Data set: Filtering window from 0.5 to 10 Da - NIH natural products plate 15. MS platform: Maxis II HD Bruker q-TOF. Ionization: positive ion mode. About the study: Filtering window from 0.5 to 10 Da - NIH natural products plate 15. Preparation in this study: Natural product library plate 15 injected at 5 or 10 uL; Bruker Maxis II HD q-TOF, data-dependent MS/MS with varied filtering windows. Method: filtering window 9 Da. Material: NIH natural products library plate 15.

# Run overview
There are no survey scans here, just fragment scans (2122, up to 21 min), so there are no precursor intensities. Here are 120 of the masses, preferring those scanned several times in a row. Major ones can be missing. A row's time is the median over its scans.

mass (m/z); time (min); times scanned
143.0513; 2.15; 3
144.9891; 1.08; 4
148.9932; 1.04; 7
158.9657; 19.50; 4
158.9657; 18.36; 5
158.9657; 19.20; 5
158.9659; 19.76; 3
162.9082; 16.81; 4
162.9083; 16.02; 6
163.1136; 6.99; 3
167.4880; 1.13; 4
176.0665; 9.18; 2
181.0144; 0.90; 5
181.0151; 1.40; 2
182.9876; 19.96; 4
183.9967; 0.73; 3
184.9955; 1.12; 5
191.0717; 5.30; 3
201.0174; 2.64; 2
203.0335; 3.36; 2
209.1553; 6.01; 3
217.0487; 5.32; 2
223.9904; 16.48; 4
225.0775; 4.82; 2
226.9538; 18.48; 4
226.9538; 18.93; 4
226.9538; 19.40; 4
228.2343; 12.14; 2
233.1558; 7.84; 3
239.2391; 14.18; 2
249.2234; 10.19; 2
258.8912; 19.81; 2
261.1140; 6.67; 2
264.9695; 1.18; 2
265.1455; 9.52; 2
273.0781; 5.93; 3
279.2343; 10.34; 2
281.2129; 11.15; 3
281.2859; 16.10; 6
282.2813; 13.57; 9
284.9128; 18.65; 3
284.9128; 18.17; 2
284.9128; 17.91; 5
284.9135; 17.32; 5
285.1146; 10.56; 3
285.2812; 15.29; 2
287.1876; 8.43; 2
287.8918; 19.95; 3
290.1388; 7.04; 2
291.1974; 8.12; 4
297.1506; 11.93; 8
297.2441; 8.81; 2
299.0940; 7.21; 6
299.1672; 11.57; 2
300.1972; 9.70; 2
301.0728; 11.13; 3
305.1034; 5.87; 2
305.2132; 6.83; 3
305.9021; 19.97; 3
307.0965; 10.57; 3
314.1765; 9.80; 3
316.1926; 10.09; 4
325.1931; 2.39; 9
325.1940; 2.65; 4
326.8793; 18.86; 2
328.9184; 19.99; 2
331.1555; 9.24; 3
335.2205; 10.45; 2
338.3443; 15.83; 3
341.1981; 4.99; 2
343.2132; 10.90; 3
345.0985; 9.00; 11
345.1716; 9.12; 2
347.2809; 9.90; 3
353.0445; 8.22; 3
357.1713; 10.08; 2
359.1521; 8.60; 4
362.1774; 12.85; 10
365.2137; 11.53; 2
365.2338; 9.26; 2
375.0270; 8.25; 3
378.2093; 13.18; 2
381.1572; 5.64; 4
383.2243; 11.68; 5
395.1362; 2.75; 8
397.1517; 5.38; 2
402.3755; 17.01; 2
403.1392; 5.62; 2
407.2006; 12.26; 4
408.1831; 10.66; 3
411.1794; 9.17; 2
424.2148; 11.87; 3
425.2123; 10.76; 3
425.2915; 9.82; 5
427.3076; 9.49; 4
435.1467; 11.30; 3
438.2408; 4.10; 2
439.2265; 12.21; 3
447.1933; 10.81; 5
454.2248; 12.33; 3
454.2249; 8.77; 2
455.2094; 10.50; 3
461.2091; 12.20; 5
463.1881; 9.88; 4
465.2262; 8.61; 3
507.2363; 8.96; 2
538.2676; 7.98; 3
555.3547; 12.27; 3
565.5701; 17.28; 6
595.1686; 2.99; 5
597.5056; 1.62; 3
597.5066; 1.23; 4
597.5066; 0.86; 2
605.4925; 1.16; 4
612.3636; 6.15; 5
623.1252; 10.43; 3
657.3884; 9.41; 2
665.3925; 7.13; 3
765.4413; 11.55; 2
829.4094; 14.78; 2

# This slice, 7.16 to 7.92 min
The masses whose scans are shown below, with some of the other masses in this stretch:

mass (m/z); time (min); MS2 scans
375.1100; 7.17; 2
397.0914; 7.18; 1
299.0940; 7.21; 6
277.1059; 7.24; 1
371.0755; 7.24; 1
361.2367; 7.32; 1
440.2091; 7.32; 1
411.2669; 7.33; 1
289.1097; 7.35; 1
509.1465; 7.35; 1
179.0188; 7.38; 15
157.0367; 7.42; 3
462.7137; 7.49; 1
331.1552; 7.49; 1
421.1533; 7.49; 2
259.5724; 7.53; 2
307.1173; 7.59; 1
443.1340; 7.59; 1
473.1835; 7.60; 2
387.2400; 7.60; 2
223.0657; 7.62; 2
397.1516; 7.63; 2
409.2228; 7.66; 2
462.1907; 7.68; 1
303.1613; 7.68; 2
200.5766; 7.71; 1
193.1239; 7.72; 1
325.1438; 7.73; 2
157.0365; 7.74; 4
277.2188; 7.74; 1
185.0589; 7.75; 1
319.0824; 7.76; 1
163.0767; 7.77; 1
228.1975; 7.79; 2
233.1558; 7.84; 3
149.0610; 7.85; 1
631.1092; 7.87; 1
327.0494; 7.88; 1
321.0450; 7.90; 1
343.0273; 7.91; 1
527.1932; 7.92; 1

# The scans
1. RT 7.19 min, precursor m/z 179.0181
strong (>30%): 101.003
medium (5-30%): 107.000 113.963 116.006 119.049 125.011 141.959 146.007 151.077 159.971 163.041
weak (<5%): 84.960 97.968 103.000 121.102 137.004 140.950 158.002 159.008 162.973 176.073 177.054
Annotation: Ion formula C4H12NaO2S2+; adduct and structure open. A better scan would help confirm this. (p = 0.91).
Annotated peaks:
  101.003 C2H6NaOS+

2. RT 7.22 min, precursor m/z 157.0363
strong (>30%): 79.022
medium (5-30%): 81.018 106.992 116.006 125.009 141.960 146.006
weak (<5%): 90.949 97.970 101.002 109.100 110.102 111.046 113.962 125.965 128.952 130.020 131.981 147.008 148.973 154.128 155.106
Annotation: Ion formula C4H13O2S2+; adduct and structure open. A better scan would help confirm this. (p = 0.95).
Annotated peaks:
  79.022 C2H7OS+
  125.009 C3H9OS2+

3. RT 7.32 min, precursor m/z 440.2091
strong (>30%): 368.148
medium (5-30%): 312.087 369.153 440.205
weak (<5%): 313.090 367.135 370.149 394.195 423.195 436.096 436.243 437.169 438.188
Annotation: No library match. Tentative formulas, best first: C25H30NO6+ 0.63. Assuming C25H30NO6+: fragment formulas: 368.148 C21H22NO5+, 312.087 C17H14NO5+.

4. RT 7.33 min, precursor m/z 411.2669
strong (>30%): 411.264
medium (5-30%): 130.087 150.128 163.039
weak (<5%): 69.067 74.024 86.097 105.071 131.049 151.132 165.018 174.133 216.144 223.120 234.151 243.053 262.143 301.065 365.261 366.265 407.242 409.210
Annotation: Formula only (level 4): C25H34N2O3, [M+H]+.
Annotated peaks:
  74.024 C2H4NO2+
  86.097 C5H12N+
  105.071 C8H9+
  130.087 C6H12NO2+
  131.049 C9H7O+
  150.128 C10H16N+
  163.039 C9H7O3+
  262.143 C15H20NO3+
  365.261 C24H33N2O+
  411.264 C25H35N2O3+ (precursor)

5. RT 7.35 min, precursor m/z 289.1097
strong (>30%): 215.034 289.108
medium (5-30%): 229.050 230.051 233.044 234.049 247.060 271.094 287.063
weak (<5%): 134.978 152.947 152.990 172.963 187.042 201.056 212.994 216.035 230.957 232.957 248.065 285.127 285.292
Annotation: Ion formula C16H17O5+; adduct and structure open. (p = 0.90).
Annotated peaks:
  201.056 C12H9O3+
  215.034 C12H7O4+
  229.050 C13H9O4+
  233.044 C12H9O5+
  247.060 C13H11O5+
  289.108 C16H17O5+ (precursor)
Ranked candidates for C16H16O5 [M+H]+:
  COc1ccc(OC)c2c1C(=O)C(=O)C1=C2OC(C)CC1 (15%)
  COc1ccc(OC)c2c1C(=O)C1=C(OC(C)CC1)C2=O (4%)
  other (81%)

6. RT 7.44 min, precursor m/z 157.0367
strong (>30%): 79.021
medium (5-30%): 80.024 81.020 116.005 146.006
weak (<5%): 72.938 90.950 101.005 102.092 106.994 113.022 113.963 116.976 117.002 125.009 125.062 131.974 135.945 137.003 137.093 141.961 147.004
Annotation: Ion formula C4H13O2S2+; adduct and structure open. (p = 0.97).
Annotated peaks:
  79.021 C2H7OS+
  125.009 C3H9OS2+

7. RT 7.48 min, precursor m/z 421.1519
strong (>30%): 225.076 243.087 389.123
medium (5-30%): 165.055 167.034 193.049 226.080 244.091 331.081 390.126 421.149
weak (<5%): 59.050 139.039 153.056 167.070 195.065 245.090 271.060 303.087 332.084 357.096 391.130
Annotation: C21H24O9, seen as [M+H]+. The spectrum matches methyl 3,5-dimethoxy-2-[5-methoxy-6-(2-methoxypropyl)-4-oxopyran-3-carbonyl]benzoate, COC(=O)c1cc(OC)cc(OC)c1C(=O)c1coc(CC(C)OC)c(OC)c1=O (MSI level 2). Compound class: Organic oxygen compounds > Organooxygen compounds.
Annotated peaks:
  139.039 C7H7O3+
  153.056 C8H9O3+
  165.055 C9H9O3+
  167.034 C8H7O4+
  167.070 C9H11O3+
  193.049 C10H9O4+
  195.065 C10H11O4+
  225.076 C11H13O5+
  243.087 C11H15O6+
  271.060 C15H11O5+
  303.087 C16H15O6+
  331.081 C17H15O7+
  389.123 C20H21O8+
  421.149 C21H25O9+ (precursor)

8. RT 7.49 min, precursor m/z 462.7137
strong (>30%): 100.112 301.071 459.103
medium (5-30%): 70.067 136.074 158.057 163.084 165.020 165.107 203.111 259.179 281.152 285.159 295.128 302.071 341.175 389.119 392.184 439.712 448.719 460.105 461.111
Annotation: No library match. No formula scored well. By mass alone: 100.112 C6H14N+.

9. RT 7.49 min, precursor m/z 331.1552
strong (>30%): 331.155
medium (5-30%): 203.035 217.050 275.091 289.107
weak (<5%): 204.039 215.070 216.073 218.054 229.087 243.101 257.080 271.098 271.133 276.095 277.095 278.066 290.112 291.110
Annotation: C19H23O5+; most likely C19H22O5 as [M+H]+. No structure assigned. (p = 0.99). Likely class: Coumarins and derivatives.
Annotated peaks:
  203.035 C11H7O4+
  215.070 C13H11O3+
  217.050 C12H9O4+
  229.087 C14H13O3+
  271.098 C16H15O4+
  271.133 C17H19O3+
  275.091 C15H15O5+
  289.107 C16H17O5+
  331.155 C19H23O5+ (precursor)

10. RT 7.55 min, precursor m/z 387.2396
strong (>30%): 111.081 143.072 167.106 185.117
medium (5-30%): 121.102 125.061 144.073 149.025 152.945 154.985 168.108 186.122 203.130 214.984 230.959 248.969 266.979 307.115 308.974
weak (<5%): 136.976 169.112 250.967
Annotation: Best ion formula, uncertain: C20H35O7+. A better scan would help confirm this. (p = 0.77).
Annotated peaks:
  111.081 C7H11O+
  121.102 C9H13+
  125.061 C7H9O2+
  167.106 C10H15O2+
  185.117 C10H17O3+

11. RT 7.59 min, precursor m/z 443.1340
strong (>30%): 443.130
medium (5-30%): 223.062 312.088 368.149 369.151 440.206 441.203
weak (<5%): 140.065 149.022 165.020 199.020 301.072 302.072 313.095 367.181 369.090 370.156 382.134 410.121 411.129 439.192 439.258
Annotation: Best ion formula, uncertain: C21H24NaO9+. Another ion of the same compound would help confirm this.

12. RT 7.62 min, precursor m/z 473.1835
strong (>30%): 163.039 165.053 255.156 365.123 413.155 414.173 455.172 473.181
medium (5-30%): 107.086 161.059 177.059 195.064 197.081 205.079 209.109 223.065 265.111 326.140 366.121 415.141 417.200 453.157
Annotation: Formula only (level 4): ion C19H22FN10O4+; adduct uncertain.
Annotated peaks:
  163.039 C9H7O3+
  197.081 C10H13O4+
  413.155 C17H19N9O4+•
  455.172 C19H20FN10O3+
  473.181 C19H22FN10O4+ (precursor)

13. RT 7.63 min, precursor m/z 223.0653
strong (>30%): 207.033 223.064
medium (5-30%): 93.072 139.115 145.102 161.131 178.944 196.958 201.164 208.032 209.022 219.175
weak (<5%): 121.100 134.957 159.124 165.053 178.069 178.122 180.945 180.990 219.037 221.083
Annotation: Likely metal adduct ion. A better scan would help confirm this. (p = 0.75)

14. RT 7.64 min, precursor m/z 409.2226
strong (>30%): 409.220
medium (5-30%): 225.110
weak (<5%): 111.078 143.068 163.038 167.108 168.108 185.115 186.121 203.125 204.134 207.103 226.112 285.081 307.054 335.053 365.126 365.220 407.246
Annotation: Best ion formula, uncertain: C20H34NaO7+. Another ion of the same compound would help confirm this. (p = 0.75).
Annotated peaks:
  111.078 C5H12NaO+
  143.068 C5H12NaO3+
  167.108 C10H15O2+
  185.115 C8H18NaO3+
  207.103 C12H15O3+
  225.110 C10H18NaO4+
  409.220 C20H34NaO7+ (precursor)

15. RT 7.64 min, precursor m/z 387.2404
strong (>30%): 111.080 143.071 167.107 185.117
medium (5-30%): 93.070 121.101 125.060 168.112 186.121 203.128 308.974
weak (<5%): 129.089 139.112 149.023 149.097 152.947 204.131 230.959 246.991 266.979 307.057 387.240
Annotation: Level 3: C20H34O7 | [M+H]+ | 2-[5-[2-[2-[5-(2-hydroxypropyl)oxolan-2-yl]propanoyloxy]propyl]oxolan-2-yl]propanoic acid or isomer | CC(O)CC1CCC(C(C)C(=O)OC(C)CC2CCC(C(C)C(=O)O)O2)O1. Class: Carboxylic acids and derivatives.
Annotated peaks:
  93.070 C7H9+
  111.080 C7H11O+
  121.101 C9H13+
  125.060 C7H9O2+
  143.071 C7H11O3+
  149.097 C10H13O+
  167.107 C10H15O2+
  185.117 C10H17O3+
  203.128 C10H19O4+
  387.240 C20H35O7+ (precursor)

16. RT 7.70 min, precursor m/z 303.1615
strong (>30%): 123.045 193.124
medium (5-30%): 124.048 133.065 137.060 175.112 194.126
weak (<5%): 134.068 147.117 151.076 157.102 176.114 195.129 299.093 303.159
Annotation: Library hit: Nordihydroguaiaretic acid; C18H22O4; [M+H]+; CC(Cc1ccc(O)c(O)c1)C(C)Cc1ccc(O)c(O)c1. Class: Lignans, neolignans and related compounds / Dibenzylbutane lignans.
Annotated peaks:
  123.045 C7H7O2+ from *Cc1ccc(O)c(O)c1
  133.065 C9H9O+
  137.060 C8H9O2+
  147.117 C11H15+
  151.076 C9H11O2+ from *C(C)Cc1ccc(O)c(O)c1
  157.102 C12H13+
  175.112 C12H15O+
  193.124 C12H17O2+ from *CC(C)C(C)Cc1ccc(O)c(O)c1
  303.159 C18H23O4+ (precursor)

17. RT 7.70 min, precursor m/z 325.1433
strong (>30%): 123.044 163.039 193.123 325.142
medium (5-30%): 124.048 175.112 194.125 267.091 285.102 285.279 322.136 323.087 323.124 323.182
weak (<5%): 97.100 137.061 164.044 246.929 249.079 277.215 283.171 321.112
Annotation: Elutes with scan 16, and the two masses fit one molecule, C18H22O4, as [M+H]+ there and [M+Na]+ here. Tentatively Nordihydroguaiaretic acid, CC(Cc1ccc(O)c(O)c1)C(C)Cc1ccc(O)c(O)c1 or a related isomer (C18H22O4, [M+Na]+). Another ion of the same compound would help confirm this. (p = 0.55).
Annotated peaks:
  123.044 C7H7O2+
  137.061 C8H9O2+
  163.039 C9H7O3+
  175.112 C12H15O+
  193.123 C12H17O2+
  325.142 C18H22NaO4+ (precursor)

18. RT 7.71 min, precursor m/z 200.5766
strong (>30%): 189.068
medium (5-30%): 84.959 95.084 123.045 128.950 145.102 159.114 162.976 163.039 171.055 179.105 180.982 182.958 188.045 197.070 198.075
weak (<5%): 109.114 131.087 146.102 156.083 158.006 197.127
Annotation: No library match. No formula scored well.

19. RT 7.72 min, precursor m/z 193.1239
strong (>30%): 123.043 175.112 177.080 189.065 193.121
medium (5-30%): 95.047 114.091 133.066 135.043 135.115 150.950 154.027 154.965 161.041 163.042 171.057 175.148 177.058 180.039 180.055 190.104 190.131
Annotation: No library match. No formula scored well. Neutral losses: H2O to 175.112.

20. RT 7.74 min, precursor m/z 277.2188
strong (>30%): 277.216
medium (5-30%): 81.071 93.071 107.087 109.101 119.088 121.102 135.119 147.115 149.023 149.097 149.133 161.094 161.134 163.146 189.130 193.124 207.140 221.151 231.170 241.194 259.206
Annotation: Ion formula C18H29O2+; adduct and structure open.

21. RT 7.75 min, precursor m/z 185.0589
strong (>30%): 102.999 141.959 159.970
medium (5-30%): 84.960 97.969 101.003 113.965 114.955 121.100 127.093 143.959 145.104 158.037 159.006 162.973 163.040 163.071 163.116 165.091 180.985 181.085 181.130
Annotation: Best ion formula, uncertain: C10H10NaO2+. Another ion of the same compound would help confirm this. Much of the strong signal is not assigned to this ion.

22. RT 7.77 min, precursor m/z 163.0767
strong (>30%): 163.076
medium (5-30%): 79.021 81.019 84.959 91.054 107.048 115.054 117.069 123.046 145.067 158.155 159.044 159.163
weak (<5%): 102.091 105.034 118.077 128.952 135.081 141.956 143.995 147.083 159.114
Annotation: Best ion formula, uncertain: C10H11O2+.

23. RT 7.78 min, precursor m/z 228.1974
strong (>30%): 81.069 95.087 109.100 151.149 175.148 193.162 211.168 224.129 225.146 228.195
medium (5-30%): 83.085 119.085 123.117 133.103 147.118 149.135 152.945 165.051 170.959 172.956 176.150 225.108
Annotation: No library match. No formula scored well. By mass alone: 123.117 C9H15+.

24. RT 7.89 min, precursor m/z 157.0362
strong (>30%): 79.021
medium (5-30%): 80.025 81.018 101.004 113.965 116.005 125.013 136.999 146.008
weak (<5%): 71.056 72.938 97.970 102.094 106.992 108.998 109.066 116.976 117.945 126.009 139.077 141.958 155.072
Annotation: Ion formula C4H13O2S2+; adduct and structure open. A better scan would help confirm this. (p = 0.95).
Annotated peaks:
  79.021 C2H7OS+

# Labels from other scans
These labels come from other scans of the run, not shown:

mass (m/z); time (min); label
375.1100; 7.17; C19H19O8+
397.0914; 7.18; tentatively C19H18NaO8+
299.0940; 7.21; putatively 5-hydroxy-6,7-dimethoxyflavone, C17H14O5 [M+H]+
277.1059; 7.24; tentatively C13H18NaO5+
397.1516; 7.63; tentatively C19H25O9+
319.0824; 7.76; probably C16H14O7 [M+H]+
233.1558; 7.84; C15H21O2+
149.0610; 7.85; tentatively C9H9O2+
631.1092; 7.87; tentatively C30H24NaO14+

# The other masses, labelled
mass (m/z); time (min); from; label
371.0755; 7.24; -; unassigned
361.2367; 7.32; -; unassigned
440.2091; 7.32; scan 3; unassigned
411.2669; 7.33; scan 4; probably C25H34N2O3 [M+H]+
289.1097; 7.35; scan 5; C16H17O5+
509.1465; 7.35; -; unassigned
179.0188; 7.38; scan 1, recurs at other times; probably C4H12NaO2S2+ (perhaps background, or a peak's tail)
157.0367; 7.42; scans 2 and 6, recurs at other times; probably C4H13O2S2+ (perhaps background, or a peak's tail)
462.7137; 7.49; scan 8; unassigned
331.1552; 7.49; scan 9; probably C19H22O5 [M+H]+
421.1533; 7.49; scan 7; putatively methyl 3,5-dimethoxy-2-[5-methoxy-6-(2-methoxypropyl)-4-oxopyran-3-carbonyl]benzoate, C21H24O9 [M+H]+
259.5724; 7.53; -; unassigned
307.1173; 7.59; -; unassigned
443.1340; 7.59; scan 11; tentatively C21H24NaO9+
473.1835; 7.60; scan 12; C19H22FN10O4+
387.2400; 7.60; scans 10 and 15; tentatively 2-[5-[2-[2-[5-(2-hydroxypropyl)oxolan-2-yl]propanoyloxy]propyl]oxolan-2-yl]propanoic acid or an isomer, C20H34O7 [M+H]+
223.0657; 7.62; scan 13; probably a metal adduct ion
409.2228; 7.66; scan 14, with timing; probably [M+Na]+ of the molecule that gives 387.2400 (C20H34O7)
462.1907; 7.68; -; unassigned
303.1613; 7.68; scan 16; putatively Nordihydroguaiaretic acid, C18H22O4 [M+H]+
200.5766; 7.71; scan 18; unassigned
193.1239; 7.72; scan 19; unassigned
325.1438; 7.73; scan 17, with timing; probably [M+Na]+ of the molecule that gives 303.1613 (putatively Nordihydroguaiaretic acid)
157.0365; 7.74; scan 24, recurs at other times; probably C4H13O2S2+ (perhaps background, or a peak's tail)
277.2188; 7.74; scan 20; probably C18H29O2+
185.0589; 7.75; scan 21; tentatively C10H10NaO2+ (the spectrum may be mixed)
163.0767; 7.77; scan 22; tentatively C10H11O2+
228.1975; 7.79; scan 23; unassigned
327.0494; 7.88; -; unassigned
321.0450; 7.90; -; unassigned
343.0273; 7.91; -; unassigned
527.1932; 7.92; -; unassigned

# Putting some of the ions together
- At 7.60 min, 2 masses probably come from one molecule, tentatively 2-[5-[2-[2-[5-(2-hydroxypropyl)oxolan-2-yl]propanoyloxy]propyl]oxolan-2-yl]propanoic acid or an isomer (C20H34O7): 387.2400 [M+H]+ and 409.2228 [M+Na]+.
- At 7.68 min, 2 masses probably come from one molecule, putatively Nordihydroguaiaretic acid (C18H22O4): 303.1613 [M+H]+ and 325.1438 [M+Na]+.